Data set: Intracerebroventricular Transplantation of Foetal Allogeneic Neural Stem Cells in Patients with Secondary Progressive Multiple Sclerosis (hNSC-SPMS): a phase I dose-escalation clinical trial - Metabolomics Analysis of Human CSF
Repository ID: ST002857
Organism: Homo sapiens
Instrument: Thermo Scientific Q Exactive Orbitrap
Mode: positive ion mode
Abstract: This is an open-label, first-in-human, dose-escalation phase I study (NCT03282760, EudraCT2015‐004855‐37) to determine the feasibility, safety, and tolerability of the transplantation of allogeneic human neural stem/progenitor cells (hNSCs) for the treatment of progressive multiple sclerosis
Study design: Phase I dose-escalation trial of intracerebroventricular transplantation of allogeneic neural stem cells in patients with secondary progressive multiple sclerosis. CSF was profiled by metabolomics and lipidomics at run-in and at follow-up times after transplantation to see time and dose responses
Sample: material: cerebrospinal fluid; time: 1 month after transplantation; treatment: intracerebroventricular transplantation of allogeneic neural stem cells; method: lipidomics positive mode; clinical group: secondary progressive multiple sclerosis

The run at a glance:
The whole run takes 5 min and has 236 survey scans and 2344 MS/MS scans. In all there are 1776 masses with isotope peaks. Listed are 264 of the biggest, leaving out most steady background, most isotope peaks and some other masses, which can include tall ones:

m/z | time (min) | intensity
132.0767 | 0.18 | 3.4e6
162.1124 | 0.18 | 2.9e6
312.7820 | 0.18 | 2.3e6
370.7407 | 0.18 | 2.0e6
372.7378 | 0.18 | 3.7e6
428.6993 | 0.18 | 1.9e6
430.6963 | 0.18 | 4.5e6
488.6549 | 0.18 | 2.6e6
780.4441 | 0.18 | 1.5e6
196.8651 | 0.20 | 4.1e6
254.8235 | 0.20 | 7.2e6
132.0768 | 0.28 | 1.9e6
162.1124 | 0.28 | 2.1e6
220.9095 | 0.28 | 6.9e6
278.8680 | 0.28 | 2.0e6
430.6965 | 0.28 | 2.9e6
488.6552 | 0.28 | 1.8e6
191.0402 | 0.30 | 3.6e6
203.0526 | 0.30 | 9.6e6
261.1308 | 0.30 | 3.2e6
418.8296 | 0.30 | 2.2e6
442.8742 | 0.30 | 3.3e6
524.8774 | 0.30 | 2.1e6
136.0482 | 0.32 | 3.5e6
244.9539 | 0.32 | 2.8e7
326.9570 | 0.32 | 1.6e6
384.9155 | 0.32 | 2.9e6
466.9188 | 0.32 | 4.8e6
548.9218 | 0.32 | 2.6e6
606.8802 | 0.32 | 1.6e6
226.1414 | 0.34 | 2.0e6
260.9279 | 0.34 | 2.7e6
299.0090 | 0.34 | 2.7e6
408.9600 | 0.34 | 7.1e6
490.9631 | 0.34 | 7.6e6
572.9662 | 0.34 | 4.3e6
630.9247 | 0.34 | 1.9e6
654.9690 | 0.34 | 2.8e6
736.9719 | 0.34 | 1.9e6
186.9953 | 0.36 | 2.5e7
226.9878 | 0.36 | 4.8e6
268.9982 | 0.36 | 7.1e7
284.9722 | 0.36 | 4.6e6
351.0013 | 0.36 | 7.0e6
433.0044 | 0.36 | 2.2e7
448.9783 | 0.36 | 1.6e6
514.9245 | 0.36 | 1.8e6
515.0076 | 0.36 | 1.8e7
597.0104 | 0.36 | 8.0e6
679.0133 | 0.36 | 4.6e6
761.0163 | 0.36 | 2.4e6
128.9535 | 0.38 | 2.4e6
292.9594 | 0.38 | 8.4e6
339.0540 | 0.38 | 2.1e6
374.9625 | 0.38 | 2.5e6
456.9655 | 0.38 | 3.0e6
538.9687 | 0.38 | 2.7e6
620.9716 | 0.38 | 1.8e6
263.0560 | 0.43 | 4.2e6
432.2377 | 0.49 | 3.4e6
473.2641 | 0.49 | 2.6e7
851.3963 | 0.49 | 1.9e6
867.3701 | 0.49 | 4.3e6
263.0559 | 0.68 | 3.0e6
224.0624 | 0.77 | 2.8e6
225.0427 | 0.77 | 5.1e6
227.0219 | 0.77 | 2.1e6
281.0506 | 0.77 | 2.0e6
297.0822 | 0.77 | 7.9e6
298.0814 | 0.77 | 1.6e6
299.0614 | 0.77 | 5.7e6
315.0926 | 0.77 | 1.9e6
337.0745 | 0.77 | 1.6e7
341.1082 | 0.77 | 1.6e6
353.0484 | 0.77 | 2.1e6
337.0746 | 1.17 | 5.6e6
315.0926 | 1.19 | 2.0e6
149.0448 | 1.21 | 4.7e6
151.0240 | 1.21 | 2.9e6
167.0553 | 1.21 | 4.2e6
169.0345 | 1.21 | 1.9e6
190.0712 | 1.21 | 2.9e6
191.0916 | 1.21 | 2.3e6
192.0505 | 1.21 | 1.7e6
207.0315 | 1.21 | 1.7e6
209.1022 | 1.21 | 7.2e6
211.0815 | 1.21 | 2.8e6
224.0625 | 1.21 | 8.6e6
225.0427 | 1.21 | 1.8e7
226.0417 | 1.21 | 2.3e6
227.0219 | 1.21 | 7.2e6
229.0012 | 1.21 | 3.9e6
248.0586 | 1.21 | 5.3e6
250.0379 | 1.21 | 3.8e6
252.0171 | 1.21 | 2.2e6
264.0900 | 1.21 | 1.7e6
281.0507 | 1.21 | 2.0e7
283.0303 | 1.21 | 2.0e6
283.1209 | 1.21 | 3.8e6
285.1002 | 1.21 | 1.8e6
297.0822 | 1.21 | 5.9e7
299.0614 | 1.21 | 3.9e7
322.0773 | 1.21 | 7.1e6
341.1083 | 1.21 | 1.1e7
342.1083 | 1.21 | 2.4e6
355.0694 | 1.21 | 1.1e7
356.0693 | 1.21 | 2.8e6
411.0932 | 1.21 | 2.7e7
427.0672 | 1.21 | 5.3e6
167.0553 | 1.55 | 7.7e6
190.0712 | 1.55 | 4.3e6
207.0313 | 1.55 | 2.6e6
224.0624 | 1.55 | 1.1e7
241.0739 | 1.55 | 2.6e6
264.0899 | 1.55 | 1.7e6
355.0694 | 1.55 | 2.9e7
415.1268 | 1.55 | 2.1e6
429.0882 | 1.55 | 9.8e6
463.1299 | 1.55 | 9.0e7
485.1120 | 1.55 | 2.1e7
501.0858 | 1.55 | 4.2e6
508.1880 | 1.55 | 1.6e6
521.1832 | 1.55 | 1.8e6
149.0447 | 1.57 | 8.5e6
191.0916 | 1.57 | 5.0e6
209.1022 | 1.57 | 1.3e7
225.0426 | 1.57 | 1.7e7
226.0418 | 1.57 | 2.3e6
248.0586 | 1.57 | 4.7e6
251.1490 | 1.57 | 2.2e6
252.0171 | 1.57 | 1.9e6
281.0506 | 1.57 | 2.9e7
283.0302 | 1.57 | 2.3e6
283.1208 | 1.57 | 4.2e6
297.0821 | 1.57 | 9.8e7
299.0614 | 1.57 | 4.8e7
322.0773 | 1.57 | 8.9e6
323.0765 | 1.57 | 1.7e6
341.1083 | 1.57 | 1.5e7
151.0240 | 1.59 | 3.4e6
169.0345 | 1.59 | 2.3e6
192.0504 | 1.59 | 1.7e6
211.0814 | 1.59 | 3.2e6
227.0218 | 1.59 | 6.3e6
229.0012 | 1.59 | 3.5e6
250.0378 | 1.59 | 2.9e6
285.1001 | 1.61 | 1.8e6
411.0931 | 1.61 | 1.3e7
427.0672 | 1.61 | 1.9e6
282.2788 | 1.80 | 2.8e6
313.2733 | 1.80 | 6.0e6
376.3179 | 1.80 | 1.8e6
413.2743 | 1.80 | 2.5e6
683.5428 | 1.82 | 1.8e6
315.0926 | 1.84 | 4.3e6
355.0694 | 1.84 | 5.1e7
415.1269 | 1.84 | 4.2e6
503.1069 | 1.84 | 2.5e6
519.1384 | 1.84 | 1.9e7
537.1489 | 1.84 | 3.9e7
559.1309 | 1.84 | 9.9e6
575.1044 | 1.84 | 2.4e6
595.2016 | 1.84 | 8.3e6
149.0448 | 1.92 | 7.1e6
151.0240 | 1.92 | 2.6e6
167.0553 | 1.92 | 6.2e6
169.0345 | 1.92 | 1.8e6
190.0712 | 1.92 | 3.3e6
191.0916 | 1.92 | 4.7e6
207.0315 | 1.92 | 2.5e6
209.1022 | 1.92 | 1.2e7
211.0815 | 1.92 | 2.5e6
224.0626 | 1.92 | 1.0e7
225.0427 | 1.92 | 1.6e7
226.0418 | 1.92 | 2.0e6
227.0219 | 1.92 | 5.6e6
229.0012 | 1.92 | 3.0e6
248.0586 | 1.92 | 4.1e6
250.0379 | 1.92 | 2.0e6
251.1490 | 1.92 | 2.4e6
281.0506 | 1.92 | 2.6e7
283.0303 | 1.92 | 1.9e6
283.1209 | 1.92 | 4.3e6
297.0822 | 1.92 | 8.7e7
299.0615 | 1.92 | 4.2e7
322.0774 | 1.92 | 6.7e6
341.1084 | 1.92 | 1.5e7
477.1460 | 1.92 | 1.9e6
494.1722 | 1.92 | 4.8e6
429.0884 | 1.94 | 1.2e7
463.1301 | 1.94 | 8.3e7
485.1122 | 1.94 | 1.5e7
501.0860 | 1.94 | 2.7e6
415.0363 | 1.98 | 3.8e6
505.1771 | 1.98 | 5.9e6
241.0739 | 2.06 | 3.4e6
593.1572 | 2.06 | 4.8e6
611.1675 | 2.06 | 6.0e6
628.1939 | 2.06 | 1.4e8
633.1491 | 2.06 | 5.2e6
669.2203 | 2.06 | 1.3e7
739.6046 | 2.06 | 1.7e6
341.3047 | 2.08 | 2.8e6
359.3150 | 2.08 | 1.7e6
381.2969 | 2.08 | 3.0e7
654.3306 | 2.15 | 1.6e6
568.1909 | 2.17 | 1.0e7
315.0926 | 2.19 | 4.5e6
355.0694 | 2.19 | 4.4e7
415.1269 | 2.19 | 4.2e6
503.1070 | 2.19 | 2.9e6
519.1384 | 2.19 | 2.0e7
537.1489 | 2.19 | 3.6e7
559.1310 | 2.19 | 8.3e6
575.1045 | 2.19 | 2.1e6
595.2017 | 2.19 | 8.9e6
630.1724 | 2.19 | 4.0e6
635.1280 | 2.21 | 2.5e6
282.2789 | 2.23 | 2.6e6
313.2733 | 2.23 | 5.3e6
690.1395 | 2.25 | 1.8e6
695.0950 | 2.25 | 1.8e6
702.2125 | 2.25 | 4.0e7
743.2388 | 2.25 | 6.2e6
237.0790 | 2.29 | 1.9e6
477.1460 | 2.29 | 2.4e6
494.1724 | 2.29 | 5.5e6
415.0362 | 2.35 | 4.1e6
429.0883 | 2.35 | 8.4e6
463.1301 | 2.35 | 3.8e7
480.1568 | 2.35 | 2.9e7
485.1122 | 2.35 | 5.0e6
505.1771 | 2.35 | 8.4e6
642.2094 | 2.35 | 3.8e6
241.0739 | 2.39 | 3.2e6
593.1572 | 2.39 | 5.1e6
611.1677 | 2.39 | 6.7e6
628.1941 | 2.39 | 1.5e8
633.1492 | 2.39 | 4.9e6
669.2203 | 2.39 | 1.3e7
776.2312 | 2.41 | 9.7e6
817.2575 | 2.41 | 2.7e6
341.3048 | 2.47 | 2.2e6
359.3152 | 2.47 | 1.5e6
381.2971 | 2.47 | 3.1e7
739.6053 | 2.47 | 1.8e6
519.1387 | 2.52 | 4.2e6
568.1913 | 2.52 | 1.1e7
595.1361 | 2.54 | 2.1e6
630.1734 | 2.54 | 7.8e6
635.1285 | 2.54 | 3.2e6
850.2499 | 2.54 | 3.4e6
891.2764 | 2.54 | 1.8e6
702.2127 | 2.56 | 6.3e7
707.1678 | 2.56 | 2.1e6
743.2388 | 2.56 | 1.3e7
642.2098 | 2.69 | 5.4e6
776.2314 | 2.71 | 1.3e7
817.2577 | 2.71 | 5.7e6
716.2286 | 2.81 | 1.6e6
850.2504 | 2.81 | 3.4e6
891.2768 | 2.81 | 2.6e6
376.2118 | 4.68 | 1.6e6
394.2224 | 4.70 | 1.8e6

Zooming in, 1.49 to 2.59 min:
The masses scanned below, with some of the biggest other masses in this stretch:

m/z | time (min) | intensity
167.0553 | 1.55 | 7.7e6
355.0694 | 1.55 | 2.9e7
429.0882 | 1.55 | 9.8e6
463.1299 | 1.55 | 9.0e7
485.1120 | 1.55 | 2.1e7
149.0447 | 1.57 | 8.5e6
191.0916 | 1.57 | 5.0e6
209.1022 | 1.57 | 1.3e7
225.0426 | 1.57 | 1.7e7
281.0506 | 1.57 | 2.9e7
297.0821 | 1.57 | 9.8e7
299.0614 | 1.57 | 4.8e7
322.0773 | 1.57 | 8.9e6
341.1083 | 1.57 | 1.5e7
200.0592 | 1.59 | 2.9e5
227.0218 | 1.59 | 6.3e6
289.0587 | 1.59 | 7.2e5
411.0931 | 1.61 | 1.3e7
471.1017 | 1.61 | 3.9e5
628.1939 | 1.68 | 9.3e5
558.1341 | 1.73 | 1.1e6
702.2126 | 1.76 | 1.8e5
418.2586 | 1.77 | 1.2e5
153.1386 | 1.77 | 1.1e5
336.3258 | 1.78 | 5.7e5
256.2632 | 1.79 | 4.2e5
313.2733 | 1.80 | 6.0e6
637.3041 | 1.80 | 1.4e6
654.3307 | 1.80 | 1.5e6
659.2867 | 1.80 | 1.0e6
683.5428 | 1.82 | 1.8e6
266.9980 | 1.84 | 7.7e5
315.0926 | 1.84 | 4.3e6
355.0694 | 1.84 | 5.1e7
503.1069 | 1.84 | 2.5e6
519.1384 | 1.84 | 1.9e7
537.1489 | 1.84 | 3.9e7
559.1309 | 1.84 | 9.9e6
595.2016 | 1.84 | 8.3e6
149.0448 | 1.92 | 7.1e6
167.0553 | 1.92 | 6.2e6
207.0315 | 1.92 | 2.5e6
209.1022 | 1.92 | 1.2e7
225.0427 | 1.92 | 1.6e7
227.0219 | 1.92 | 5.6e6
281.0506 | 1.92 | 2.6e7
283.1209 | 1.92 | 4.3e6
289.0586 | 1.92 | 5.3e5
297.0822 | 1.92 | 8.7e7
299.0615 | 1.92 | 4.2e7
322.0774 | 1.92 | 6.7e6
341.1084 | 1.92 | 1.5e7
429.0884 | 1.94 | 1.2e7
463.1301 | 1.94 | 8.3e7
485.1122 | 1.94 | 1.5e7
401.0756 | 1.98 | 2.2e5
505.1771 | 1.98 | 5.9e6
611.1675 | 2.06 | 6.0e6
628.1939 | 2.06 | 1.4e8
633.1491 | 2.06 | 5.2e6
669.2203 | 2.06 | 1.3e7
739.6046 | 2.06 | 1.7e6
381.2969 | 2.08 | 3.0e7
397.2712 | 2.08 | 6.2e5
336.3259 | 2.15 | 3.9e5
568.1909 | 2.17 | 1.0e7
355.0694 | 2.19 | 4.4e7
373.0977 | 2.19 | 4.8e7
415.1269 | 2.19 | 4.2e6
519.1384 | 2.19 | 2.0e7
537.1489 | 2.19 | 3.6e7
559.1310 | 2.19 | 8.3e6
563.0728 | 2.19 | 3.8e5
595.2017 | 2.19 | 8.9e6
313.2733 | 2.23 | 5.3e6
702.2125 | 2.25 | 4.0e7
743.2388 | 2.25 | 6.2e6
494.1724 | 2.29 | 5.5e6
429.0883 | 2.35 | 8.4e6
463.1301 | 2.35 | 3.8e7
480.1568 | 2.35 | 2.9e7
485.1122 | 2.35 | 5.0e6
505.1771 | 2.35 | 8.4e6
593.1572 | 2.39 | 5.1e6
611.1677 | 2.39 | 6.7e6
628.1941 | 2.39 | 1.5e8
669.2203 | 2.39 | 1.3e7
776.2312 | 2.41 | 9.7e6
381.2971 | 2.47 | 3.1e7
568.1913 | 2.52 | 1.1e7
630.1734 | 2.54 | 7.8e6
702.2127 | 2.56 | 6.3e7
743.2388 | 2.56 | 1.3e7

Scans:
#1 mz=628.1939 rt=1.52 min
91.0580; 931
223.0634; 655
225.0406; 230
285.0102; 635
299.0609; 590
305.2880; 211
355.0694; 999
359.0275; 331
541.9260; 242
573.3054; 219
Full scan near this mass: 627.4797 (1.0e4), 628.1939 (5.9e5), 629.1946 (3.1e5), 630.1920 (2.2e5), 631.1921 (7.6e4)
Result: Likely siloxane background ion. (p = 0.95)

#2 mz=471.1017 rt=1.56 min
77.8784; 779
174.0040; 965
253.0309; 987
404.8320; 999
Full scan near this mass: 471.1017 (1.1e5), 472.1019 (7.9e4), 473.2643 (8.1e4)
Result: Likely siloxane background ion. This scan alone may not settle the call. (p = 0.93)

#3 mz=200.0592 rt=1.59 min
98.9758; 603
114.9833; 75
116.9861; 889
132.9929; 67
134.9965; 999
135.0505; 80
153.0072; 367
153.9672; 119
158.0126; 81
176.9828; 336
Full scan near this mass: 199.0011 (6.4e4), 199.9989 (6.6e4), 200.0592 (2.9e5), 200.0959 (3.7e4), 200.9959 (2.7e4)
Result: Likely calcium adduct ion: CaC8H13N2Na+. (p = 0.68)

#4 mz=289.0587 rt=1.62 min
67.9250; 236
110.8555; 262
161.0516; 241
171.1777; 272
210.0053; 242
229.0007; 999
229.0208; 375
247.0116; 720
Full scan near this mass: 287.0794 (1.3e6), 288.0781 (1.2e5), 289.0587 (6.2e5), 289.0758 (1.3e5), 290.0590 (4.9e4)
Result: Best ion formula, uncertain: C11H14ClN2O5+. This scan alone may not settle the call. (p = 0.79).
Fragment ions: 229.0007 C8H6ClN2O4+ (C3H8O lost); 247.0116 C8H8ClN2O5+ (C3H6 lost)

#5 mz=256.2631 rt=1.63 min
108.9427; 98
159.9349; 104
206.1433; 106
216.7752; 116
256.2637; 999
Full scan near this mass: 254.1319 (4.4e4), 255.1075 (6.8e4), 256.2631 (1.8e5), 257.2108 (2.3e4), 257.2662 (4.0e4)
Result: Best ion formula, uncertain: C16H34NO+.

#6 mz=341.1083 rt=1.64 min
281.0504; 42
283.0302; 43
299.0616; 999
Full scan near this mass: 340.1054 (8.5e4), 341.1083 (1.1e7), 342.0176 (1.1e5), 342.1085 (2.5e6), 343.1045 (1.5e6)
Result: Likely siloxane background ion. (p = 0.95)

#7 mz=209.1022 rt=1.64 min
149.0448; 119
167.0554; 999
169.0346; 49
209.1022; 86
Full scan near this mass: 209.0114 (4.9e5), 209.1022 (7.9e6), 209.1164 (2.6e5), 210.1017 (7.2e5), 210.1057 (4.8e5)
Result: Best ion formula, uncertain: C8H17O6+. (p = 0.56).
Structure candidates for C8H16O6 [M+H]+, most likely first: propan-2-yl (2S,3R,4R)-2,3,4,5-tetrahydroxypentanoate, CC(C)OC(=O)C(O)C(O)C(O)CO: 0.19; other: 0.81
Fragment ions: 149.0448 C5H9O5+ (C3H8O lost); 167.0554 C5H11O6+ (C3H6 lost); 209.1022 C8H17O6+ (precursor)

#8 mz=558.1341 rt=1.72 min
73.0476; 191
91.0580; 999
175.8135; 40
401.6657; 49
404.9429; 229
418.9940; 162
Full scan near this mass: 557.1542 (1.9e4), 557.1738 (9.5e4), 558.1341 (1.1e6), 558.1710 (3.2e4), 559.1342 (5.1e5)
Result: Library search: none. Tentative formulas, best first: C27H23F3N3O5S+, score 0.27.

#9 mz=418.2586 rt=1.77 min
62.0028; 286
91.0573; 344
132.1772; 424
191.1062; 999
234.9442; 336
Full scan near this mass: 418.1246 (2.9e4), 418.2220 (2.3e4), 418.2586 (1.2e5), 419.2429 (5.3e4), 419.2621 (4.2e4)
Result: Best ion formula, uncertain: C24H36NO5+. (p = 0.79).
Structure candidates for C24H32O5 [M+NH4]+, most likely first: 2-[2-(2-phenylbutylperoxy)ethoxy]ethyl 2-phenylbutanoate, CCC(COOCCOCCOC(=O)C(CC)c1ccccc1)c1ccccc1: 0.15; other: 0.85
Fragment ions: 62.0028 C4N+; 191.1062 C12H15O2+

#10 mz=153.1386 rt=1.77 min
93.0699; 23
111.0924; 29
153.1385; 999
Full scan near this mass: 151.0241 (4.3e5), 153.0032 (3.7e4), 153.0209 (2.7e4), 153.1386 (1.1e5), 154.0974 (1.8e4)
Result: Ion formula C9H17N2+; adduct and structure open. This scan alone may not settle the call. (p = 0.97).
Fragment ions: 93.0699 C7H9+ (C2H8N2 lost); 111.0924 C6H11N2+ (C3H6 lost); 153.1385 C9H17N2+ (precursor)

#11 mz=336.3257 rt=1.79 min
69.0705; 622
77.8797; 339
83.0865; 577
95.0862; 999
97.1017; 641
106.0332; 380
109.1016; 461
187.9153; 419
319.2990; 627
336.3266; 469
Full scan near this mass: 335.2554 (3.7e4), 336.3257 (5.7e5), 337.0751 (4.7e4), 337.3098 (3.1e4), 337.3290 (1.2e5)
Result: Ion formula C22H42NO+; adduct and structure open. (p = 0.96).
Fragment ions: 69.0705 C5H9+; 83.0865 C6H11+; 95.0862 C7H11+; 97.1017 C7H13+; 109.1016 C8H13+; 319.2990 C22H39O+ (NH3 lost); 336.3266 C22H42NO+ (precursor)

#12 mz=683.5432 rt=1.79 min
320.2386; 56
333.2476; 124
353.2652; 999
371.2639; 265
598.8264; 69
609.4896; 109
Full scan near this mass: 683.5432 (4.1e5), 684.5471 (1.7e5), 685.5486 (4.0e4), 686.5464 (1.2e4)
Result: Best ion formula, uncertain: C38H76NaO8+. (p = 0.81).
Fragment ions: 353.2652 C19H38NaO4+

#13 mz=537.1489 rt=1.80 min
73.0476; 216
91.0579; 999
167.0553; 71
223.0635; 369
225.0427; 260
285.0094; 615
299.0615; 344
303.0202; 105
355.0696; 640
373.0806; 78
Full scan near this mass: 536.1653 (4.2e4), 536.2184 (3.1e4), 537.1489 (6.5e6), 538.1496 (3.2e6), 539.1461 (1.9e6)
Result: Likely siloxane background ion. (p = 0.95)

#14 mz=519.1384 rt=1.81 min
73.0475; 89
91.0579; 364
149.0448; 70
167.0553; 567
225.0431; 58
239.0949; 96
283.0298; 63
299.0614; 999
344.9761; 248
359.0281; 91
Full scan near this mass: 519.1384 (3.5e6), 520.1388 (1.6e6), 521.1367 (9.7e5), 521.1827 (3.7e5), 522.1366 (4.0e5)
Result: Likely siloxane background ion. (p = 0.95)

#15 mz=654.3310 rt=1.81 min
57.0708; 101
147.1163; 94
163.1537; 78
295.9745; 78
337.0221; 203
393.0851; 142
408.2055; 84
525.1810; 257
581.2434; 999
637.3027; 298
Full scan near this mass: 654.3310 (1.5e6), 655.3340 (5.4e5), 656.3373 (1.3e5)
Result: Tentatively CC(C)(C)c1ccc(OP2(=O)OCC3(CO2)COP(=O)(Oc2ccc(C(C)(C)C)cc2C(C)(C)C)OC3)c(C(C)(C)C)c1 (C33H50O8P2, [M+NH4]+). (p = 0.63).
Structure candidates for C33H50O8P2 [M+NH4]+, most likely first: CC(C)(C)c1ccc(OP2(=O)OCC3(CO2)COP(=O)(Oc2ccc(C(C)(C)C)cc2C(C)(C)C)OC3)c(C(C)(C)C)c1: 0.63; other: 0.37
Fragment ions: 57.0708 C4H9+; 147.1163 C11H15+; 393.0851 C15H23O8P2+; 525.1810 C25H35O8P2+ (C8H19N lost); 581.2434 C29H43O8P2+ (C4H11N lost); 637.3027 C33H51O8P2+ (NH3 lost)

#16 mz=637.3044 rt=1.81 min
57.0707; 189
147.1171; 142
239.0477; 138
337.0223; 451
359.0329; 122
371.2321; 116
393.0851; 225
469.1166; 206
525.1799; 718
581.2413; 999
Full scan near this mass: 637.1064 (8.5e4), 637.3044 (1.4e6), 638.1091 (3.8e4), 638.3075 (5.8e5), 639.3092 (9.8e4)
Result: Elutes with scan 15, and the two masses fit one molecule, C33H50O8P2, as [M+NH4]+ there and [M+H]+ here. That would make the ion C33H51O8P2+.
Fragment ions: 57.0707 C4H9+; 147.1171 C11H15+; 239.0477 C11H12O4P+; 393.0851 C15H23O8P2+; 469.1166 C21H27O8P2+ (C12H24 lost); 525.1799 C25H35O8P2+ (C8H16 lost); 581.2413 C29H43O8P2+ (C4H8 lost)

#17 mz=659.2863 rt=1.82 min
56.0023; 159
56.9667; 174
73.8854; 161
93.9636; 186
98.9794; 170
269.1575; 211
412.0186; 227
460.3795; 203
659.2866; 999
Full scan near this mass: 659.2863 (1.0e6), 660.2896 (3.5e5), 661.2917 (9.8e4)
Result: Appears at about the same time as scan 15, and together they fit one molecule, C33H50O8P2, as [M+NH4]+ there and [M+Na]+ here. The ion is then C33H50NaO8P2+.

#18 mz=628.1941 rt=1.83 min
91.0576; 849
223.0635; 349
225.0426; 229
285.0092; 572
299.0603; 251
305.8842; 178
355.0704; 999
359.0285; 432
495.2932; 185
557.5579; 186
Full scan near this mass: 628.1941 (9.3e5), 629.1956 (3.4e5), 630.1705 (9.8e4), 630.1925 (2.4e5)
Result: Likely siloxane background ion. (p = 0.95)

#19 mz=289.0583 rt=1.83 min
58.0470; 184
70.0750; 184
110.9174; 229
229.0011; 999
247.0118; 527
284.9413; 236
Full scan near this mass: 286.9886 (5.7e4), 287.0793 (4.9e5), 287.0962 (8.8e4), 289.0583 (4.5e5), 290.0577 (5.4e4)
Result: Best ion formula, uncertain: C11H14ClN2O5+. This scan alone may not settle the call. (p = 0.79).
Fragment ions: 229.0011 C8H6ClN2O4+ (C3H8O lost); 247.0118 C8H8ClN2O5+ (C3H6 lost)

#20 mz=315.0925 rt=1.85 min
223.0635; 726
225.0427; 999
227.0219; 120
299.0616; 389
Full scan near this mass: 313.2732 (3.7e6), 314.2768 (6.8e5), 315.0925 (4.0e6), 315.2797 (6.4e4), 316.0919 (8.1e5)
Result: Likely siloxane background ion. (p = 0.95)

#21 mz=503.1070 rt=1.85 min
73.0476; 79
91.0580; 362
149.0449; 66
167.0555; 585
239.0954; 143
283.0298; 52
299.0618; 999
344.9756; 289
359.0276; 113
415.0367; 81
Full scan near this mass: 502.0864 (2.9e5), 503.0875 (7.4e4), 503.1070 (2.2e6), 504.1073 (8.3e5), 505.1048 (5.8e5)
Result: Likely siloxane background ion. (p = 0.95)

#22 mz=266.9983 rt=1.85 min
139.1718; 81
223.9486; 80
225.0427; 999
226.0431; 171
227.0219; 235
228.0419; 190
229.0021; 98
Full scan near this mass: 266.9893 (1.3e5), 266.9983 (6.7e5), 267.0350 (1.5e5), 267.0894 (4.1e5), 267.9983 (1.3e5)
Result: Likely siloxane background ion. (p = 0.95) The spectrum may be mixed.

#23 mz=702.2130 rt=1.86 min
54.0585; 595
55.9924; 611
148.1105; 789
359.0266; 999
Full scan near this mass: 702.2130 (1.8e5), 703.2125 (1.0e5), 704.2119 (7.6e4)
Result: Likely siloxane background ion. This scan alone may not settle the call. (p = 0.93)

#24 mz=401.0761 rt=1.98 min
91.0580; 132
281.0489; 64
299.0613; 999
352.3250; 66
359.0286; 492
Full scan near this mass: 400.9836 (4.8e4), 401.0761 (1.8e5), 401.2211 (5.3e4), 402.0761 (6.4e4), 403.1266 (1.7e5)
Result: Likely siloxane background ion. (p = 0.95)

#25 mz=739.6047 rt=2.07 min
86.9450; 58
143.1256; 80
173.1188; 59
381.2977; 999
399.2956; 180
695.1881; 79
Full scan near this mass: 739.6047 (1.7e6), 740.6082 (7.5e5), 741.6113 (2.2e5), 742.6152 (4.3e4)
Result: Likely formula C21H42O4 ([2M+Na]+, ion C42H84NaO8+). This ion alone may not settle the call. (p = 0.70).
Fragment ions: 173.1188 C9H17O3+; 381.2977 C21H42NaO4+

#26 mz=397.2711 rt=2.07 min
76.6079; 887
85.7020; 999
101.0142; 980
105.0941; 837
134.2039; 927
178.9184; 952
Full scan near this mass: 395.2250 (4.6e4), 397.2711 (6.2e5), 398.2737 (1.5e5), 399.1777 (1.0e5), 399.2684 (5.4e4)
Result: Elutes with scan 25, and the two masses fit one molecule, C21H42O4, as [2M+Na]+ there and [M+K]+ here. So this ion is probably C21H42KO4+.

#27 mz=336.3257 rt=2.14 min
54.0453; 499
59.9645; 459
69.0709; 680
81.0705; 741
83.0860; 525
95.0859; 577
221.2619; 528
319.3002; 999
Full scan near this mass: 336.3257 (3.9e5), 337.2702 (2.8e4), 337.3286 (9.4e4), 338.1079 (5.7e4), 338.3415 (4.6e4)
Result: Best ion formula, uncertain: C22H42NO+. (p = 0.88).
Fragment ions: 69.0709 C5H9+; 81.0705 C6H9+; 83.0860 C6H11+; 95.0859 C7H11+; 319.3002 C22H39O+ (NH3 lost)

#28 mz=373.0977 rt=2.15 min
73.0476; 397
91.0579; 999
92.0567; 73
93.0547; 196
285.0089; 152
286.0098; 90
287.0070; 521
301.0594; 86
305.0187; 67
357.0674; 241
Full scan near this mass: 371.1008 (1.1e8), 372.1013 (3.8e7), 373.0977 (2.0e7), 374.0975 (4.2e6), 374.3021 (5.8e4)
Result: Likely siloxane background ion. (p = 0.95)

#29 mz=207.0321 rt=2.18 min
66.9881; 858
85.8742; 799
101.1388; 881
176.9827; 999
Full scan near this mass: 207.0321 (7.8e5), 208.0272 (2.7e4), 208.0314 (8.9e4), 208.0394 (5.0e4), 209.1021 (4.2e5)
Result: Likely inorganic or metal-containing ion. (p = 0.65)

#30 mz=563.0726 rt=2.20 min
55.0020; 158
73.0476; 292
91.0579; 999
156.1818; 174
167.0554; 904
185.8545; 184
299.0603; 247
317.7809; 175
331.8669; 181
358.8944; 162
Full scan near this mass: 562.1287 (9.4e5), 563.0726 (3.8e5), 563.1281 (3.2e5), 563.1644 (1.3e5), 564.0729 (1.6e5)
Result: Likely siloxane background ion. (p = 0.95) The spectrum may be mixed.

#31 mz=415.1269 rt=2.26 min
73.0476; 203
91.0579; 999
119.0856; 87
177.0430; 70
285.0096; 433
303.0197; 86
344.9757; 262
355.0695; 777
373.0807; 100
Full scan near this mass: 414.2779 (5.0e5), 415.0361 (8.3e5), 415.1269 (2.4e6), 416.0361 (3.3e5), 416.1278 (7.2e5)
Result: Likely siloxane background ion. (p = 0.95)

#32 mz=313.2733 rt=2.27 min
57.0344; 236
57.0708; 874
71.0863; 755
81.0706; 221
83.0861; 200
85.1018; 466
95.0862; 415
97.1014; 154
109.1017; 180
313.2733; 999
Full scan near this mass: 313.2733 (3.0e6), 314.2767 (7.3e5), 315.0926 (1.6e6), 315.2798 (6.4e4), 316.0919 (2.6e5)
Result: Ion formula C19H37O3+; adduct and structure open. (p = 1.00).
Fragment ions: 57.0344 C3H5O+; 57.0708 C4H9+; 71.0863 C5H11+; 81.0706 C6H9+; 83.0861 C6H11+; 85.1018 C6H13+; 95.0862 C7H11+; 97.1014 C7H13+; 109.1017 C8H13+; 313.2733 C19H37O3+ (precursor)

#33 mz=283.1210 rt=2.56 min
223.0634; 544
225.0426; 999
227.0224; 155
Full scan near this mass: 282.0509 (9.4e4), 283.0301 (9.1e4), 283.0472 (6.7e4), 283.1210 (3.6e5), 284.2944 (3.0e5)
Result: Likely siloxane background ion. (p = 0.95)

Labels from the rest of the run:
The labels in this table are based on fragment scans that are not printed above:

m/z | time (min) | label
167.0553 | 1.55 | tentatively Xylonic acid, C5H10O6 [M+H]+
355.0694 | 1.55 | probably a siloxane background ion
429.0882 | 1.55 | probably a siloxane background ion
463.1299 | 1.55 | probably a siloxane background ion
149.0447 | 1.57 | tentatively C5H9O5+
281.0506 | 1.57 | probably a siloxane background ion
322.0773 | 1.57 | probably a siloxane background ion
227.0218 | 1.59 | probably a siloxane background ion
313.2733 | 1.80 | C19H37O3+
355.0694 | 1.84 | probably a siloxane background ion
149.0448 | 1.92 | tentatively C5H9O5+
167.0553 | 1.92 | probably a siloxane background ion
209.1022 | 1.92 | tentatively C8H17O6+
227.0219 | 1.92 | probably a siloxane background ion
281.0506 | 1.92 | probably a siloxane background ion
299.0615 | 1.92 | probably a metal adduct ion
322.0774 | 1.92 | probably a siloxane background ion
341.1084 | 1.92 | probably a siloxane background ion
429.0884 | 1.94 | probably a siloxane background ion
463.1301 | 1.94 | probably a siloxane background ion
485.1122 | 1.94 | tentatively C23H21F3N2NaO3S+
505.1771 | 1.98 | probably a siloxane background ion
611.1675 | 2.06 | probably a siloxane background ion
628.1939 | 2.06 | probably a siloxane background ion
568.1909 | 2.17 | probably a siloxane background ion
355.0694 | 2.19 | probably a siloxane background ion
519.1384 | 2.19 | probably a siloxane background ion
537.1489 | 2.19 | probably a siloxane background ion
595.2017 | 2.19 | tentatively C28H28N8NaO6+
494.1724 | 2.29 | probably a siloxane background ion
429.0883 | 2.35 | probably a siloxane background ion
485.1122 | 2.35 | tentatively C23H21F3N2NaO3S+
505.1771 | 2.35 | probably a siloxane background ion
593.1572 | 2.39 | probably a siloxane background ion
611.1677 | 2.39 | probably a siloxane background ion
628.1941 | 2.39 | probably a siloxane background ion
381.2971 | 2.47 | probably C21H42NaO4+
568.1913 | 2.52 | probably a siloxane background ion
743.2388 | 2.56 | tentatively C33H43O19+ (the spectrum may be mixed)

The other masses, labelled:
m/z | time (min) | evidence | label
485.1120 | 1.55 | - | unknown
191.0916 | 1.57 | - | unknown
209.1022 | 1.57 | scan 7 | tentatively C8H17O6+
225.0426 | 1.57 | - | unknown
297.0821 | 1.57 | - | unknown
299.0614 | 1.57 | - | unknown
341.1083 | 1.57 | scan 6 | probably a siloxane background ion
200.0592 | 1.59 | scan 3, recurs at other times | probably a calcium adduct ion (perhaps background, or a peak's tail)
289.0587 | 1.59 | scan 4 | tentatively C11H14ClN2O5+
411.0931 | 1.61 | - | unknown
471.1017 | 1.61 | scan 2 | probably a siloxane background ion
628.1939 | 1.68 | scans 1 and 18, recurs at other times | probably a siloxane background ion (perhaps background, or a peak's tail)
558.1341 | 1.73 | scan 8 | unknown
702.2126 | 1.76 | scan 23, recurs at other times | probably a siloxane background ion (perhaps background, or a peak's tail)
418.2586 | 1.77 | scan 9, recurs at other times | tentatively C24H36NO5+ (perhaps background, or a peak's tail)
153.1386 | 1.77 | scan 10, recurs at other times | probably C9H17N2+ (perhaps background, or a peak's tail)
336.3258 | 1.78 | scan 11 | C22H42NO+
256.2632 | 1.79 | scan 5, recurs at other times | tentatively C16H34NO+ (perhaps background, or a peak's tail)
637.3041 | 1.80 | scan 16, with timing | probably [M+H]+ of the molecule that gives 654.3307 (C33H50O8P2), usually a lab contaminant
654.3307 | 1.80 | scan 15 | tentatively CC(C)(C)c1ccc(OP2(=O)OCC3(CO2)COP(=O)(Oc2ccc(C(C)(C)C)cc2C(C)(C)C)OC3)c(C(C)(C)C)c1, C33H50O8P2 [M+NH4]+, usually a lab contaminant
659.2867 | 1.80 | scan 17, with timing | probably [M+Na]+ of the molecule that gives 654.3307 (C33H50O8P2), usually a lab contaminant
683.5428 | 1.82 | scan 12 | tentatively C38H76NaO8+
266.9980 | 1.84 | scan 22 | probably a siloxane background ion
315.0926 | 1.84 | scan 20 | probably a siloxane background ion
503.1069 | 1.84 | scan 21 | probably a siloxane background ion
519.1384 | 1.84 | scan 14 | probably a siloxane background ion
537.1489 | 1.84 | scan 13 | probably a siloxane background ion
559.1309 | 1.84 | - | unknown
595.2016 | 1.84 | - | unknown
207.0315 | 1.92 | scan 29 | probably an inorganic or metal-containing ion
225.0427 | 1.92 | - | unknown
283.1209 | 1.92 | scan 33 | probably a siloxane background ion
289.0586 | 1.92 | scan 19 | tentatively C11H14ClN2O5+
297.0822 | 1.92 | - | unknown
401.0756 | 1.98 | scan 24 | probably a siloxane background ion
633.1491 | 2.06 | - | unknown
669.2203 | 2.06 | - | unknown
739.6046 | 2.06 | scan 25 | probably C21H42O4 [2M+Na]+
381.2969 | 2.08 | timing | probably [M+Na]+ of the molecule that gives 739.6046 (C21H42O4)
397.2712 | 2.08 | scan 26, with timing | probably [M+K]+ of the molecule that gives 739.6046 (C21H42O4)
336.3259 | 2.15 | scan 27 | tentatively C22H42NO+
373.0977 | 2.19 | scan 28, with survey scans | probably an isotope peak of 371.1008
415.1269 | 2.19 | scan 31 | probably a siloxane background ion
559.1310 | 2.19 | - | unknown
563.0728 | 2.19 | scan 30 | probably a siloxane background ion
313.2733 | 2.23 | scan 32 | C19H37O3+
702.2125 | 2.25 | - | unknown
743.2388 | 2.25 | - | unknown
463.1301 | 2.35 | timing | probably [M+H]+ of the molecule that gives 485.1122 (tentatively C23H21F3N2O3S)
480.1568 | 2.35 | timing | probably [M+NH4]+ of the molecule that gives 485.1122 (tentatively C23H21F3N2O3S)
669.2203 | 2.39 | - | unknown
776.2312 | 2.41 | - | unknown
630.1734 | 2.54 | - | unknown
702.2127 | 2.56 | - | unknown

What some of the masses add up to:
- At 1.80 min, 3 masses probably come from one molecule, tentatively CC(C)(C)c1ccc(OP2(=O)OCC3(CO2)COP(=O)(Oc2ccc(C(C)(C)C)cc2C(C)(C)C)OC3)c(C(C)(C)C)c1 (C33H50O8P2), usually a lab contaminant: 654.3307 [M+NH4]+, 637.3041 [M+H]+ and 659.2867 [M+Na]+.
- At 2.06 min, 3 masses probably come from one molecule, C21H42O4: 739.6046 [2M+Na]+, 381.2969 [M+Na]+ and 397.2712 [M+K]+.
- At 2.35 min, 3 masses probably come from one molecule, C23H21F3N2O3S: 485.1122 [M+Na]+, 463.1301 [M+H]+ and 480.1568 [M+NH4]+.